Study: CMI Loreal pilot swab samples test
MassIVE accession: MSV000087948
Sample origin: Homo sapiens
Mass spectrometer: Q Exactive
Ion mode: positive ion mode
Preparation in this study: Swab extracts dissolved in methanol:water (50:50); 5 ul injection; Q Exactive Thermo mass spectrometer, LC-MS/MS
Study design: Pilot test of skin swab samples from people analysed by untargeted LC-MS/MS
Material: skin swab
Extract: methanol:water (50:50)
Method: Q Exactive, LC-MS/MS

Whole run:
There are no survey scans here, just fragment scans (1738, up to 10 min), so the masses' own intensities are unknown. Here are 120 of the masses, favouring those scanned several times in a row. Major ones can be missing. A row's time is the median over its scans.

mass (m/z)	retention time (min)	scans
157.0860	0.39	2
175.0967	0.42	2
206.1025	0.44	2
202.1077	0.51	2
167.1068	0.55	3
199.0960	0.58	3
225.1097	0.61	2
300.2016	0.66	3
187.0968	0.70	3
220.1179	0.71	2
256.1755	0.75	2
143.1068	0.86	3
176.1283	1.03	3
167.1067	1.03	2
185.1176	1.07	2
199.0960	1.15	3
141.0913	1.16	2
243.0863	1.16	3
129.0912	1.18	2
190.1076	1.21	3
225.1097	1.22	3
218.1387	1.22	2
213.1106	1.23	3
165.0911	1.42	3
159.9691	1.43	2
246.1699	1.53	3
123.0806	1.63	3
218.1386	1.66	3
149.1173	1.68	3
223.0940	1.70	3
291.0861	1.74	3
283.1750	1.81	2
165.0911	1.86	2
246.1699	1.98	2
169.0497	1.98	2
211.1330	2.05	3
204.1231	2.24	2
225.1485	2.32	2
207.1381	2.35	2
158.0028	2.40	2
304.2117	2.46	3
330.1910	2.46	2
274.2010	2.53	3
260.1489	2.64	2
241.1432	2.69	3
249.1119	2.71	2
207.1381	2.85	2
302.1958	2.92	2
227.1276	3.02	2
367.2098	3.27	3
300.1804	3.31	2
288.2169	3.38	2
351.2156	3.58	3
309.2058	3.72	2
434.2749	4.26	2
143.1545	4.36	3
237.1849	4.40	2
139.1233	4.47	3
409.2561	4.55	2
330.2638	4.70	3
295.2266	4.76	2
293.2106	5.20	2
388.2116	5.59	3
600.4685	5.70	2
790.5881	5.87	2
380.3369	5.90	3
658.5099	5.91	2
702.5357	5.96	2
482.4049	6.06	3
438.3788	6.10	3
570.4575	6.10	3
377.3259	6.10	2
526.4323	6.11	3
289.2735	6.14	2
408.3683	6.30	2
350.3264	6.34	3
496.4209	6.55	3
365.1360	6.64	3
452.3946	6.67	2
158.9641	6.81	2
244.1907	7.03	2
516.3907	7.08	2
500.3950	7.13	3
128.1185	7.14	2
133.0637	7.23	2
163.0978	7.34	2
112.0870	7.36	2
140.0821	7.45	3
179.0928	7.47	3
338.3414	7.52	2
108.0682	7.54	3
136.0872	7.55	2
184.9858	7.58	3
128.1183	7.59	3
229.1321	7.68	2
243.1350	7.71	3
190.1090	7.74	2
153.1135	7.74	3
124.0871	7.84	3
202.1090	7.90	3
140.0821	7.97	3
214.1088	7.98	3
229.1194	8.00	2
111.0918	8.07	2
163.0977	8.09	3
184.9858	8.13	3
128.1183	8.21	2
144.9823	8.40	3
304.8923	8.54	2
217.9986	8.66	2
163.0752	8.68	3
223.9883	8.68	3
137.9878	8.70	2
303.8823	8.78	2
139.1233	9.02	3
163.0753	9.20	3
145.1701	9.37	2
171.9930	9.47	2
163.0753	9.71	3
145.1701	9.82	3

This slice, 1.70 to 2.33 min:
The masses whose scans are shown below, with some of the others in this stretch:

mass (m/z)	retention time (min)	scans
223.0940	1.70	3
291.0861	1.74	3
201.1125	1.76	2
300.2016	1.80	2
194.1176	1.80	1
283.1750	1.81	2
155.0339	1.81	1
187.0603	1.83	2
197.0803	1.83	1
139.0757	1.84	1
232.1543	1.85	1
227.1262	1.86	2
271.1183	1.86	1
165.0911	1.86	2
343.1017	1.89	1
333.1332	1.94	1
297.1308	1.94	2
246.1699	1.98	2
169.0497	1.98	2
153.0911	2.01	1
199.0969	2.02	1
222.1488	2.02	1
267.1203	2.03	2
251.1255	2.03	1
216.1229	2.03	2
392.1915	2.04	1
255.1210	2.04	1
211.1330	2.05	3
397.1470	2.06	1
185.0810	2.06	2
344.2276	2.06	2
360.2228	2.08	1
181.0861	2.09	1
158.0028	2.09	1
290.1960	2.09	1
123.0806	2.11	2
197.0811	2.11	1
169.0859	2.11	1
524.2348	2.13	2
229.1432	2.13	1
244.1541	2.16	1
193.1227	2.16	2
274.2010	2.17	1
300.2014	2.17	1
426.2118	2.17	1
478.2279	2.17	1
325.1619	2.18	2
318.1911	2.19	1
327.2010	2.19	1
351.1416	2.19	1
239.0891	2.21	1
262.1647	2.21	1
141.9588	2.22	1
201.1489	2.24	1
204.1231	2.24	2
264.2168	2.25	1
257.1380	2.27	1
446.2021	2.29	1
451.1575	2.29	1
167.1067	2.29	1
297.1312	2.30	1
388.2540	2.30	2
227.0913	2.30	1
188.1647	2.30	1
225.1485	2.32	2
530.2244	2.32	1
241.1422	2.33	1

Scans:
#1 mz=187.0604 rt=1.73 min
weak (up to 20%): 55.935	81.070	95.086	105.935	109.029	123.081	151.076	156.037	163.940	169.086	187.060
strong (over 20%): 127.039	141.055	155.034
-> Likely formula C8H10O5 ([M+H]+, ion C8H11O5+). Estimated probability 0.96.
Peaks: 81.070 C6H9+ loss of C2H2O5; 109.029 C6H5O2+ loss of C2H6O3; 127.039 C6H7O3+ loss of C2H4O2; 141.055 C7H9O3+ loss of CH2O2; 155.034 C7H7O4+ loss of CH4O; 187.060 precursor
Chance of each structure for C8H10O5 [M+H]+: 5,6-dimethoxybenzene-1,2,4-triol, COc1c(O)cc(O)c(O)c1OC 8%; 3,6-dimethoxybenzene-1,2,4-triol, COc1cc(O)c(OC)c(O)c1O (in silico) 7%; 2,4-dimethoxybenzene-1,3,5-triol, COc1c(O)cc(O)c(OC)c1O 4%; 4R-Talactone B, COC(=O)CC1=C(O)C(=O)OC1C 4%; not listed 77%

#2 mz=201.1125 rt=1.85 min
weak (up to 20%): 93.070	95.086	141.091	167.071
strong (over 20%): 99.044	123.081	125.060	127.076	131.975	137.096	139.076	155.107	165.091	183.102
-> The ion is C10H17O4+. Estimated probability 1.00.
Peaks: 93.070 C7H9+ loss of C3H8O4; 95.086 C7H11+ loss of C3H6O4; 99.044 C5H7O2+ loss of C5H10O2; 123.081 C8H11O+ loss of C2H6O3; 125.060 C7H9O2+ loss of C3H8O2; 127.076 C7H11O2+ loss of C3H6O2; 137.096 C9H13O+ loss of CH2O2 + H2O; 139.076 C8H11O2+ loss of C2H6O2; 141.091 C8H13O2+ loss of C2H4O2; 155.107 C9H15O2+ loss of CH2O2; 165.091 C10H13O2+ loss of 2 H2O; 167.071 C9H11O3+; 183.102 C10H15O3+ loss of H2O

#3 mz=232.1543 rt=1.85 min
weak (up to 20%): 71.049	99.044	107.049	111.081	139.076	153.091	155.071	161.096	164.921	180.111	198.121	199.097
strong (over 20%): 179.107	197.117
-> Likely formula C11H18O4 ([M+NH4]+, ion C11H22NO4+). Estimated probability 0.94.
Peaks: 71.049 C4H7O+ loss of C7H15NO3; 99.044 C5H7O2+ loss of C6H15NO2; 107.049 C7H7O+; 111.081 C7H11O+ loss of C4H11NO3; 139.076 C8H11O2+; 153.091 C9H13O2+; 155.071 C8H11O3+; 161.096 C11H13O+; 179.107 C11H15O2+ loss of 2 H2O + NH3; 197.117 C11H17O3+ loss of H2O + NH3

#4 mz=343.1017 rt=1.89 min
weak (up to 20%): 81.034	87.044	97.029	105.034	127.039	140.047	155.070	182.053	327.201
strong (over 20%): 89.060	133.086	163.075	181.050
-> [M+H-H2O]+ of C15H20O10; a weak lead is COc1cc(C(=O)OCC2OC(O)C(O)C(O)C2O)cc(OC)c1O or something close to it. Estimated probability 0.51. Class: Tannins.
Peaks: 81.034 C5H5O+; 87.044 C4H7O2+; 89.060 C4H9O2+; 97.029 C5H5O2+; 105.034 C7H5O+; 127.039 C6H7O3+; 133.086 C6H13O3+; 155.070 C8H11O3+ loss of C7H8O6; 163.075 C10H11O2+ loss of C5H8O7; 181.050 C9H9O4+ loss of C6H10O5
Chance of each structure: COc1cc(C(=O)OCC2OC(O)C(O)C(O)C2O)cc(OC)c1O as [M+H-H2O]+ 32%; Benzoic acid + 1O, 2MeO, O-Hex, COc1cc(C(=O)OC2OC(CO)C(O)C(O)C2O)cc(OC)c1O as [M+H-H2O]+ 9%; COc1cc2cc(OC)c1OC1OC(COC2=O)C(O)C(O)C1O as [M+H]+ 3%; not listed 56%

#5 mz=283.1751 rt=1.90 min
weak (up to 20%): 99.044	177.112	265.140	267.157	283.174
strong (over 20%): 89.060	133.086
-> [M+H]+, C12H26O7, OCCOCCOCCOCCOCCOCCO, Hexaethylene glycol [level 2]. Belongs to Organooxygen compounds.
Peaks: 89.060 C4H9O2+ (piece *CCOCCO); 133.086 C6H13O3+ (piece *CCOCCOCCO); 177.112 C8H17O4+ (piece *CCOCCOCCOCCO); 283.174 precursor

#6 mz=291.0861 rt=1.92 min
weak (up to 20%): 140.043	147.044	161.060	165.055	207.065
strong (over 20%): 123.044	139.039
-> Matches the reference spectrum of epicatechin. Formula C15H14O6, ion [M+H]+, structure Oc1cc(O)c2c(c1)OC(c1ccc(O)c(O)c1)C(O)C2. Alternative with the same formula: 3`,4,4`,5,7-Pentahydroxyflavan (Oc1cc(O)c2c(c1)OC(c1ccc(O)c(O)c1)CC2O). Compound class: Phenylpropanoids and polyketides / Flavonoids.
Peaks: 123.044 C7H7O2+ loss of C8H8O4; 139.039 C7H7O3+ loss of C8H8O3; 147.044 C9H7O2+ loss of C6H8O4; 161.060 C10H9O2+ loss of C5H6O4; 165.055 C9H9O3+ loss of C6H6O3; 207.065 C11H11O4+ loss of C4H4O2

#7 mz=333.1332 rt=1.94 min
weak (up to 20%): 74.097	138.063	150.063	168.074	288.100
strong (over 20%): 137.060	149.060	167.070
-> The ion is C18H21O6+. Estimated probability 1.00.
Peaks: 137.060 C8H9O2+ loss of C10H12O4; 149.060 C9H9O2+ loss of C9H12O4; 167.070 C9H11O3+ loss of C9H10O3

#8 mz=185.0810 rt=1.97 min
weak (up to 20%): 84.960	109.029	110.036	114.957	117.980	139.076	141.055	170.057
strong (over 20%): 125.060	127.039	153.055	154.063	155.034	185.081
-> The ion is C9H13O4+. Estimated probability 1.00.
Peaks: 109.029 C6H5O2+ loss of C3H8O2; 125.060 C7H9O2+ loss of C2H4O2; 127.039 C6H7O3+ loss of C3H6O; 139.076 C8H11O2+ loss of CH2O2; 141.055 C7H9O3+ loss of C2H4O; 153.055 C8H9O3+ loss of CH4O; 154.063 C8H10O3+•; 155.034 C7H7O4+ loss of C2H6; 185.081 precursor

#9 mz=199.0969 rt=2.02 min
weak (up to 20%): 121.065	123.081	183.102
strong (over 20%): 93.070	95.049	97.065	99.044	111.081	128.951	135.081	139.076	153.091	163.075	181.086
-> Likely formula C10H14O4 ([M+H]+, ion C10H15O4+). Estimated probability 0.83.
Peaks: 93.070 C7H9+ loss of C3H6O4; 95.049 C6H7O+ loss of C4H8O3; 97.065 C6H9O+ loss of C4H6O3; 99.044 C5H7O2+ loss of C5H8O2; 111.081 C7H11O+ loss of C3H4O3; 121.065 C8H9O+ loss of C2H6O3; 123.081 C8H11O+ loss of C2H4O3; 135.081 C9H11O+ loss of CH2O2 + H2O; 139.076 C8H11O2+ loss of C2H4O2; 153.091 C9H13O2+ loss of CH2O2; 163.075 C10H11O2+ loss of 2 H2O; 181.086 C10H13O3+ loss of H2O

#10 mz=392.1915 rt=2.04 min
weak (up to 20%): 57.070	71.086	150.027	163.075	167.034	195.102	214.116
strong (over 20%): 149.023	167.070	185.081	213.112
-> [M+NH4]+ of C17H26O9; a weak lead is Dihydrosyringin, COc1cc(CCCO)cc(OC)c1OC1OC(CO)C(O)C(O)C1O or something close to it. Estimated probability 0.52.
Peaks: 57.070 C4H9+; 71.086 C5H11+; 149.023 C8H5O3+; 163.075 C10H11O2+; 167.034 C8H7O4+; 167.070 C9H11O3+; 185.081 C9H13O4+; 195.102 C11H15O3+ loss of C6H15NO6; 213.112 C11H17O4+ loss of C6H13NO5
Chance of each structure for C17H26O9 [M+NH4]+: Dihydrosyringin, COc1cc(CCCO)cc(OC)c1OC1OC(CO)C(O)C(O)C1O 34%; not listed 66%

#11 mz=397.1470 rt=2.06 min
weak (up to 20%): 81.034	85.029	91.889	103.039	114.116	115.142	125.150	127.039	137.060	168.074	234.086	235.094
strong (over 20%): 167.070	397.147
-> Comes out with scan 10, and together they fit one molecule, C17H26O9, as [M+NH4]+ there and [M+Na]+ here. So this ion is probably C17H26NaO9+.
Peaks: 81.034 C5H5O+; 85.029 C4H5O2+; 103.039 C4H7O3+; 127.039 C6H7O3+; 137.060 C8H9O2+; 167.070 C9H11O3+; 234.086 C11H15NaO4+•; 235.094 C11H16NaO4+ loss of C6H10O5; 397.147 precursor

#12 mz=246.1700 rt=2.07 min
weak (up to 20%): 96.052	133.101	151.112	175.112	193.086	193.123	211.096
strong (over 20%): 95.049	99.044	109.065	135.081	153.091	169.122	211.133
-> Likely formula C12H20O4 ([M+NH4]+, ion C12H24NO4+). Estimated probability 0.97.
Peaks: 95.049 C6H7O+; 99.044 C5H7O2+ loss of C7H17NO2; 109.065 C7H9O+; 133.101 C10H13+; 135.081 C9H11O+; 151.112 C10H15O+; 153.091 C9H13O2+; 169.122 C10H17O2+ loss of C2H7NO2; 175.112 C12H15O+; 193.123 C12H17O2+ loss of 2 H2O + NH3; 211.133 C12H19O3+ loss of H2O + NH3
Chance of each structure for C12H20O4 [M+NH4]+: CC(=O)CCC(=O)CCCCCCC(=O)O (in silico) 11%; not listed 89%

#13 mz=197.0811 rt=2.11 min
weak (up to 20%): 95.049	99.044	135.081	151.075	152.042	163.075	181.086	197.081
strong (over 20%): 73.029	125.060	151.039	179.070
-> Likely formula C10H12O4 ([M+H]+, ion C10H13O4+). Estimated probability 0.99. Class: Organooxygen compounds.
Peaks: 73.029 C3H5O2+ loss of C7H8O2; 95.049 C6H7O+ loss of C4H6O3; 99.044 C5H7O2+ loss of C5H6O2; 125.060 C7H9O2+ loss of C3H4O2; 135.081 C9H11O+ loss of CH2O3; 151.039 C8H7O3+ loss of C2H6O; 151.075 C9H11O2+ loss of CH2O2; 179.070 C10H11O3+ loss of H2O; 197.081 precursor
Chance of each structure for C10H12O4 [M+H]+: beta-Hydroxypropiovanillone, COc1cc(C(=O)CCO)ccc1O 12%; not listed 88%

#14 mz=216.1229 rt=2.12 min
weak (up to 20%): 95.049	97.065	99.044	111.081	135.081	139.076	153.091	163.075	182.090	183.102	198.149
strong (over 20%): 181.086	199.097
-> Comes out with scan 9, and together they fit one molecule, C10H14O4, as [M+H]+ there and [M+NH4]+ here. That would make the ion C10H18NO4+.
Peaks: 95.049 C6H7O+ loss of C4H11NO3; 97.065 C6H9O+ loss of C4H9NO3; 99.044 C5H7O2+ loss of C5H11NO2; 111.081 C7H11O+ loss of C3H7NO3; 135.081 C9H11O+; 139.076 C8H11O2+ loss of C2H7NO2; 153.091 C9H13O2+ loss of CH5NO2; 163.075 C10H11O2+ loss of 2 H2O + NH3; 181.086 C10H13O3+ loss of H2O + NH3; 199.097 C10H15O4+ loss of NH3
Chance of each structure for C10H14O4 [M+NH4]+: 1-(2-methyl-5-oxooxolan-2-yl)pentane-1,4-dione, CC(=O)CCC(=O)C1(C)CCC(=O)O1 16%; 5-methyl-5-[(5-oxooxolan-2-yl)methyl]oxolan-2-one, CC1(CC2CCC(=O)O2)CCC(=O)O1 3%; not listed 81%

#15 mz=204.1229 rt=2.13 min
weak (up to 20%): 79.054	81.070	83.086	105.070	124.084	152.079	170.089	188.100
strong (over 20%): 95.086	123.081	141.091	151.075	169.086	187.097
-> The ion is C9H18NO4+. Estimated probability 1.00.
Peaks: 79.054 C6H7+; 81.070 C6H9+ loss of C3H9NO4; 83.086 C6H11+ loss of C3H7NO4; 95.086 C7H11+ loss of C2H7NO4; 105.070 C8H9+; 123.081 C8H11O+; 141.091 C8H13O2+ loss of CH5NO2; 151.075 C9H11O2+ loss of 2 H2O + NH3; 169.086 C9H13O3+ loss of H2O + NH3; 187.097 C9H15O4+ loss of NH3

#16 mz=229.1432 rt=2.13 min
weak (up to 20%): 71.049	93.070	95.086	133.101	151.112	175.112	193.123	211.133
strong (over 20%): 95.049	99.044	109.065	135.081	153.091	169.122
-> Likely formula C12H20O4 ([M+H]+, ion C12H21O4+). Estimated probability 0.96.
Peaks: 71.049 C4H7O+ loss of C8H14O3; 93.070 C7H9+ loss of C5H12O4; 95.049 C6H7O+ loss of C6H14O3; 95.086 C7H11+ loss of C5H10O4; 99.044 C5H7O2+ loss of C7H14O2; 109.065 C7H9O+ loss of C5H12O3; 133.101 C10H13+; 135.081 C9H11O+; 151.112 C10H15O+ loss of C2H6O3; 153.091 C9H13O2+ loss of C3H8O2; 169.122 C10H17O2+ loss of C2H4O2; 175.112 C12H15O+ loss of 3 H2O; 193.123 C12H17O2+ loss of 2 H2O; 211.133 C12H19O3+ loss of H2O

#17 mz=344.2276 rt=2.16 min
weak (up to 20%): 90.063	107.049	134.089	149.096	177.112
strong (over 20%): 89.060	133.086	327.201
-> Best structure, with high confidence: heptaethylene glycol, OCCOCCOCCOCCOCCOCCOCCO (C14H30O8, [M+NH4]+). Estimated probability 0.95. Class: Organooxygen compounds.
Peaks: 89.060 C4H9O2+ (piece *CCOCCO); 107.049 C7H7O+; 133.086 C6H13O3+ (piece *CCOCCOCCO); 149.096 C10H13O+; 177.112 C8H17O4+ (piece *CCOCCOCCOCCO); 327.201 C14H31O8+ loss of NH3
Chance of each structure for C14H30O8 [M+NH4]+: heptaethylene glycol, OCCOCCOCCOCCOCCOCCOCCO 95%; not listed 5%

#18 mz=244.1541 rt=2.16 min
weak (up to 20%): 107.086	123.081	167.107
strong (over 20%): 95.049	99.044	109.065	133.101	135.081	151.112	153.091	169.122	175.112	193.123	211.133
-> The ion is C12H22NO4+. Estimated probability 0.99.
Peaks: 95.049 C6H7O+ loss of C6H15NO3; 99.044 C5H7O2+ loss of C7H15NO2; 107.086 C8H11+ loss of C4H11NO4; 109.065 C7H9O+ loss of C5H13NO3; 123.081 C8H11O+ loss of C4H11NO3; 133.101 C10H13+; 135.081 C9H11O+; 151.112 C10H15O+ loss of C2H7NO3; 153.091 C9H13O2+ loss of C3H9NO2; 167.107 C10H15O2+ loss of C2H7NO2; 169.122 C10H17O2+ loss of C2H5NO2

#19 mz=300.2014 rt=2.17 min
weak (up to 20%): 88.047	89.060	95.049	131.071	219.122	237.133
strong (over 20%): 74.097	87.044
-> The ion is C12H30NO7+. Estimated probability 0.91.
Peaks: 87.044 C4H7O2+; 89.060 C4H9O2+; 95.049 C6H7O+; 131.071 C6H11O3+; 219.122 C10H19O5+; 237.133 C10H21O6+

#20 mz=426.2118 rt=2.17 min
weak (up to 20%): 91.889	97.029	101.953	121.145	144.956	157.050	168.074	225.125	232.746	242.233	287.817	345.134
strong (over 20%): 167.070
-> Tentative composition C21H32NO8+. Estimated probability 0.78.
Peaks: 97.029 C5H5O2+; 157.050 C7H9O4+; 167.070 C9H11O3+; 345.134 C19H21O6+

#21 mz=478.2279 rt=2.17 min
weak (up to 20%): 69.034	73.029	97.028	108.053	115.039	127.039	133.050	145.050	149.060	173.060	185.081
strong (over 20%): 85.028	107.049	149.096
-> Likely formula C21H32O11 ([M+NH4]+, ion C21H36NO11+). Estimated probability 0.97. Class: Fatty Acyls.
Peaks: 69.034 C4H5O+; 73.029 C3H5O2+; 85.028 C4H5O2+; 97.028 C5H5O2+; 107.049 C7H7O+; 115.039 C5H7O3+; 127.039 C6H7O3+; 133.050 C5H9O4+; 145.050 C6H9O4+; 149.060 C9H9O2+; 149.096 C10H13O+; 173.060 C11H9O2+; 185.081 C9H13O4+
Chance of each structure for C21H32O11 [M+NH4]+: CC(CCc1ccc(O)cc1)OC1OC(COC2OC(CO)C(O)C2O)C(O)C(O)C1O 20%; CC(CCc1ccc(O)cc1)OC1OC(COC2OCC(O)(CO)C2O)C(O)C(O)C1O 8%; CC(CCc1ccc(O)cc1)OC1OC(COC2OCC(O)C(O)C2O)C(O)C(O)C1O 7%; not listed 65%

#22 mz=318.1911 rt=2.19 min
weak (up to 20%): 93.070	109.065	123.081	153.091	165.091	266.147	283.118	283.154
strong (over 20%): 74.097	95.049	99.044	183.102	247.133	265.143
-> The ion is C15H28NO6+. Estimated probability 0.99.
Peaks: 93.070 C7H9+; 95.049 C6H7O+; 99.044 C5H7O2+; 109.065 C7H9O+; 123.081 C8H11O+ loss of C7H17NO5; 153.091 C9H13O2+ loss of C6H15NO4; 165.091 C10H13O2+; 183.102 C10H15O3+ loss of C5H13NO3; 247.133 C15H19O3+; 265.143 C15H21O4+ loss of 2 H2O + NH3; 283.154 C15H23O5+ loss of H2O + NH3

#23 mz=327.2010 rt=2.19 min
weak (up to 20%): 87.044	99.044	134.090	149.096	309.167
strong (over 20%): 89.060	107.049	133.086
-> Best structure, with high confidence: heptaethylene glycol, OCCOCCOCCOCCOCCOCCOCCO (C14H30O8, [M+H]+). Estimated probability 0.96. Class: Organooxygen compounds.
Peaks: 87.044 C4H7O2+; 89.060 C4H9O2+ (piece *CCOCCO); 99.044 C5H7O2+; 107.049 C7H7O+; 133.086 C6H13O3+ (piece *CCOCCOCCO); 149.096 C10H13O+
Chance of each structure for C14H30O8 [M+H]+: heptaethylene glycol, OCCOCCOCCOCCOCCOCCOCCO 96%; not listed 4%

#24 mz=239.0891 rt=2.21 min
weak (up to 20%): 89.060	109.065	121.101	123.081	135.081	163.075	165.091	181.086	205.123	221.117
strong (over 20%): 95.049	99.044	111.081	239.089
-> Tentative composition C10H16NaO5+. This spectrum alone may not be enough to confirm it. Estimated probability 0.68.
Peaks: 89.060 C4H9O2+ loss of C6H7NaO3; 95.049 C6H7O+ loss of C4H9NaO4; 99.044 C5H7O2+ loss of C5H9NaO3; 109.065 C7H9O+ loss of C3H7NaO4; 111.081 C7H11O+ loss of C3H5NaO4; 121.101 C9H13+ loss of CH3NaO5; 123.081 C8H11O+ loss of C2H5NaO4; 135.081 C9H11O+; 163.075 C10H11O2+; 165.091 C10H13O2+; 181.086 C10H13O3+; 239.089 precursor

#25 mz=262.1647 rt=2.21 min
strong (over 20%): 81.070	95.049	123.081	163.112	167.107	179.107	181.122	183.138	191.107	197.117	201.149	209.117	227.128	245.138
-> The ion is C12H24NO5+. Estimated probability 1.00.
Peaks: 81.070 C6H9+ loss of C6H15NO5; 95.049 C6H7O+; 123.081 C8H11O+; 163.112 C11H15O+; 167.107 C10H15O2+; 179.107 C11H15O2+; 181.122 C11H17O2+; 183.138 C11H19O2+ loss of CH5NO3; 191.107 C12H15O2+; 197.117 C11H17O3+; 201.149 C11H21O3+ loss of CH3NO2; 209.117 C12H17O3+ loss of 2 H2O + NH3; 227.128 C12H19O4+ loss of H2O + NH3; 245.138 C12H21O5+ loss of NH3

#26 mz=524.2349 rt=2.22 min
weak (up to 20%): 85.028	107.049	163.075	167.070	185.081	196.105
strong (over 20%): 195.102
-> Likely formula C22H34O13 ([M+NH4]+, ion C22H38NO13+). Estimated probability 0.99.
Peaks: 85.028 C4H5O2+; 107.049 C7H7O+; 163.075 C10H11O2+; 167.070 C9H11O3+; 185.081 C9H13O4+; 195.102 C11H15O3+

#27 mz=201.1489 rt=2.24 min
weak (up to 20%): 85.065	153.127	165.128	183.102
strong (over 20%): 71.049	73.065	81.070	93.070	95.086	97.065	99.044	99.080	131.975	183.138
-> The ion is C11H21O3+. Estimated probability 1.00.
Peaks: 71.049 C4H7O+ loss of C7H14O2; 73.065 C4H9O+ loss of C7H12O2; 81.070 C6H9+ loss of C5H12O3; 85.065 C5H9O+ loss of C6H12O2; 93.070 C7H9+; 95.086 C7H11+ loss of C4H10O3; 97.065 C6H9O+ loss of C5H12O2; 99.044 C5H7O2+ loss of C6H14O; 99.080 C6H11O+ loss of C5H10O2; 153.127 C10H17O+ loss of CH4O2; 165.128 C11H17O+ loss of 2 H2O; 183.138 C11H19O2+ loss of H2O

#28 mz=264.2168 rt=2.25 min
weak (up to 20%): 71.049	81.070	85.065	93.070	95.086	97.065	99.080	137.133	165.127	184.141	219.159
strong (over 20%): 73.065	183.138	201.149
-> The ion is C13H30NO4+. Estimated probability 0.91.
Peaks: 71.049 C4H7O+; 73.065 C4H9O+ loss of C9H21NO3; 81.070 C6H9+; 85.065 C5H9O+; 93.070 C7H9+; 95.086 C7H11+; 97.065 C6H9O+; 99.080 C6H11O+; 137.133 C10H17+; 165.127 C11H17O+; 183.138 C11H19O2+; 201.149 C11H21O3+; 219.159 C11H23O4+ loss of C2H7N

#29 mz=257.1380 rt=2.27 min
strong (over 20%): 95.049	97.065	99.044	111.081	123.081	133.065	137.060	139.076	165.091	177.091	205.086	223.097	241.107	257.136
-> The ion is C13H21O5+. Estimated probability 1.00.
Peaks: 95.049 C6H7O+ loss of C7H14O4; 97.065 C6H9O+ loss of C7H12O4; 99.044 C5H7O2+ loss of C8H14O3; 111.081 C7H11O+ loss of C6H10O4; 123.081 C8H11O+ loss of C5H10O4; 133.065 C9H9O+; 137.060 C8H9O2+ loss of C5H12O3; 139.076 C8H11O2+ loss of C5H10O3; 165.091 C10H13O2+ loss of C3H8O3; 177.091 C11H13O2+; 205.086 C12H13O3+; 223.097 C12H15O4+; 241.107 C12H17O5+ loss of CH4; 257.136 precursor

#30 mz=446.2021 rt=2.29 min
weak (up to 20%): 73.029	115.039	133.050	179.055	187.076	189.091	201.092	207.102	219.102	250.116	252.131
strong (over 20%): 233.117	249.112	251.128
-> Likely formula C20H28O10 ([M+NH4]+, ion C20H32NO10+). Estimated probability 0.77.
Peaks: 73.029 C3H5O2+; 115.039 C5H7O3+; 133.050 C5H9O4+; 179.055 C6H11O6+; 187.076 C12H11O2+; 189.091 C12H13O2+; 201.092 C13H13O2+; 207.102 C12H15O3+; 219.102 C13H15O3+; 233.117 C14H17O3+; 249.112 C14H17O4+ loss of C6H15NO6; 251.128 C14H19O4+ loss of C6H13NO6

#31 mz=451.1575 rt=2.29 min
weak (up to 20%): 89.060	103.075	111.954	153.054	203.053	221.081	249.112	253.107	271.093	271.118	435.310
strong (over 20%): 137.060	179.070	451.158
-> Comes out with scan 30, and together they fit one molecule, C20H28O10, as [M+NH4]+ there and [M+Na]+ here. That would make the ion C20H28NaO10+.
Peaks: 89.060 C4H9O2+; 103.075 C5H11O2+; 137.060 C8H9O2+; 153.054 C8H9O3+; 179.070 C10H11O3+; 203.053 C6H12NaO6+; 221.081 C12H13O4+; 249.112 C14H17O4+; 253.107 C13H17O5+ loss of C7H11NaO5; 271.118 C13H19O6+ loss of C7H9NaO4; 451.158 precursor

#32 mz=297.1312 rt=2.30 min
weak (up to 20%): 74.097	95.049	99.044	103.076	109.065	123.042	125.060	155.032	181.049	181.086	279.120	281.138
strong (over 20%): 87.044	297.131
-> Tentative composition C13H22NaO6+. Another ion of the same compound would help confirm this. Estimated probability 0.74.
Peaks: 87.044 C4H7O2+; 95.049 C6H7O+; 99.044 C5H7O2+ loss of C8H15NaO4; 103.076 C5H11O2+ loss of C8H11NaO4; 109.065 C7H9O+ loss of C6H13NaO5; 123.042 C5H8NaO2+ loss of C8H14O4; 125.060 C7H9O2+ loss of C6H13NaO4; 155.032 C5H8NaO4+ loss of C8H14O2; 181.086 C10H13O3+; 279.120 C13H20NaO5+ loss of H2O; 297.131 precursor

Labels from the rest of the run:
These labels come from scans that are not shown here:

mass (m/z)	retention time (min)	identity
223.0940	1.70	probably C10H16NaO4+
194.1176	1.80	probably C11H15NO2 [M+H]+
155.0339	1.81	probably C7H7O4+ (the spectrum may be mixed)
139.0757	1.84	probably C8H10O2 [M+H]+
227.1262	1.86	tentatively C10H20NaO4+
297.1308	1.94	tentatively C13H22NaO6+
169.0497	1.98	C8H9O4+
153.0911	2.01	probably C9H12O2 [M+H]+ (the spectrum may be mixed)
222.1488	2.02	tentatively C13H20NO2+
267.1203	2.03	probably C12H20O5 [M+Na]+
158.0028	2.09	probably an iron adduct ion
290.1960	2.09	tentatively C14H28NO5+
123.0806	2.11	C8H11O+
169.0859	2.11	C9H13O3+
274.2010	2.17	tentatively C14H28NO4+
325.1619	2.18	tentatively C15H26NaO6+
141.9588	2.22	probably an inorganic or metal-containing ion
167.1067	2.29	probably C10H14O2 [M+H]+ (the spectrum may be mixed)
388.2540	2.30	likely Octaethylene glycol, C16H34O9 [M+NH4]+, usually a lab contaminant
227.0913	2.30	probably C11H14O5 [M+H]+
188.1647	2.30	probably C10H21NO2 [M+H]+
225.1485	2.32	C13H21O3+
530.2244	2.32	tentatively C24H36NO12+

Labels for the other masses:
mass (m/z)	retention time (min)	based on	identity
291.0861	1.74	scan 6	putatively epicatechin or an isomer, C15H14O6 [M+H]+
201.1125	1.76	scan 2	C10H17O4+
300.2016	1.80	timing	probably [M+NH4]+ of the molecule that gives 283.1750 (putatively Hexaethylene glycol), usually a lab contaminant
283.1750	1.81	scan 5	putatively Hexaethylene glycol, C12H26O7 [M+H]+, usually a lab contaminant
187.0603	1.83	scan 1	probably C8H10O5 [M+H]+
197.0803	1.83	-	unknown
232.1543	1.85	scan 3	probably C11H18O4 [M+NH4]+
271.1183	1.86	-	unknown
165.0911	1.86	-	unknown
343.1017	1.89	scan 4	tentatively COc1cc(C(=O)OCC2OC(O)C(O)C(O)C2O)cc(OC)c1O or an isomer, C15H20O10 [M+H-H2O]+
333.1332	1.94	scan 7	C18H21O6+
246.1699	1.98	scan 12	probably C12H20O4 [M+NH4]+
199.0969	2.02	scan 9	probably C10H14O4 [M+H]+
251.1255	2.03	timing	probably [M+Na]+ of the molecule that gives 246.1699 (C12H20O4)
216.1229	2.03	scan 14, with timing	probably [M+NH4]+ of the molecule that gives 199.0969 (C10H14O4)
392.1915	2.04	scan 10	tentatively Dihydrosyringin or an isomer, C17H26O9 [M+NH4]+
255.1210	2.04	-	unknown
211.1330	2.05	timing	probably [M+H-H2O]+ of the molecule that gives 229.1432 (C12H20O4)
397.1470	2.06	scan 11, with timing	probably [M+Na]+ of the molecule that gives 392.1915 (tentatively Dihydrosyringin or an isomer)
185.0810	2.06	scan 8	C9H13O4+
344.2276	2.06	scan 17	heptaethylene glycol, C14H30O8 [M+NH4]+, usually a lab contaminant
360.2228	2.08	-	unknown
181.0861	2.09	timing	probably [M+H-H2O]+ of the molecule that gives 199.0969 (C10H14O4)
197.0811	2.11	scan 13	probably C10H12O4 [M+H]+
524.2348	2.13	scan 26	probably C22H34O13 [M+NH4]+
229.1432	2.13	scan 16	probably C12H20O4 [M+H]+
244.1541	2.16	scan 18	C12H22NO4+
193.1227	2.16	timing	probably [M+H-2H2O]+ of the molecule that gives 229.1432 (C12H20O4)
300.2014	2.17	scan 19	C12H30NO7+
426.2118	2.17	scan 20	tentatively C21H32NO8+
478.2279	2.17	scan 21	probably C21H32O11 [M+NH4]+
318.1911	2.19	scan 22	C15H28NO6+
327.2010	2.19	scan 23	heptaethylene glycol, C14H30O8 [M+H]+, usually a lab contaminant
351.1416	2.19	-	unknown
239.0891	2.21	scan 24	tentatively C10H16NaO5+
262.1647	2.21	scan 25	C12H24NO5+
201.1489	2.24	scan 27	C11H21O3+
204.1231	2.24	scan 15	C9H18NO4+
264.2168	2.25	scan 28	C13H30NO4+
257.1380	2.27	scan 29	C13H21O5+
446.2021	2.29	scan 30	probably C20H28O10 [M+NH4]+
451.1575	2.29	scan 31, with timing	probably [M+Na]+ of the molecule that gives 446.2021 (C20H28O10)
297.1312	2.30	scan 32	tentatively C13H22NaO6+
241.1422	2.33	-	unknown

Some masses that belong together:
- At 1.81 min, 2 masses probably come from one molecule, putatively Hexaethylene glycol (C12H26O7), usually a lab contaminant: 283.1750 [M+H]+ and 300.2016 [M+NH4]+.
- At 1.98 min, 2 masses probably come from one molecule, C12H20O4: 246.1699 [M+NH4]+ and 251.1255 [M+Na]+.
- At 2.02 min, 3 masses probably come from one molecule, C10H14O4: 199.0969 [M+H]+, 216.1229 [M+NH4]+ and 181.0861 [M+H-H2O]+.
- At 2.04 min, 2 masses probably come from one molecule, tentatively Dihydrosyringin or an isomer (C17H26O9): 392.1915 [M+NH4]+ and 397.1470 [M+Na]+.
- At 2.13 min, 3 masses probably come from one molecule, C12H20O4: 229.1432 [M+H]+, 211.1330 [M+H-H2O]+ and 193.1227 [M+H-2H2O]+.
- At 2.29 min, 2 masses probably come from one molecule, C20H28O10: 446.2021 [M+NH4]+ and 451.1575 [M+Na]+.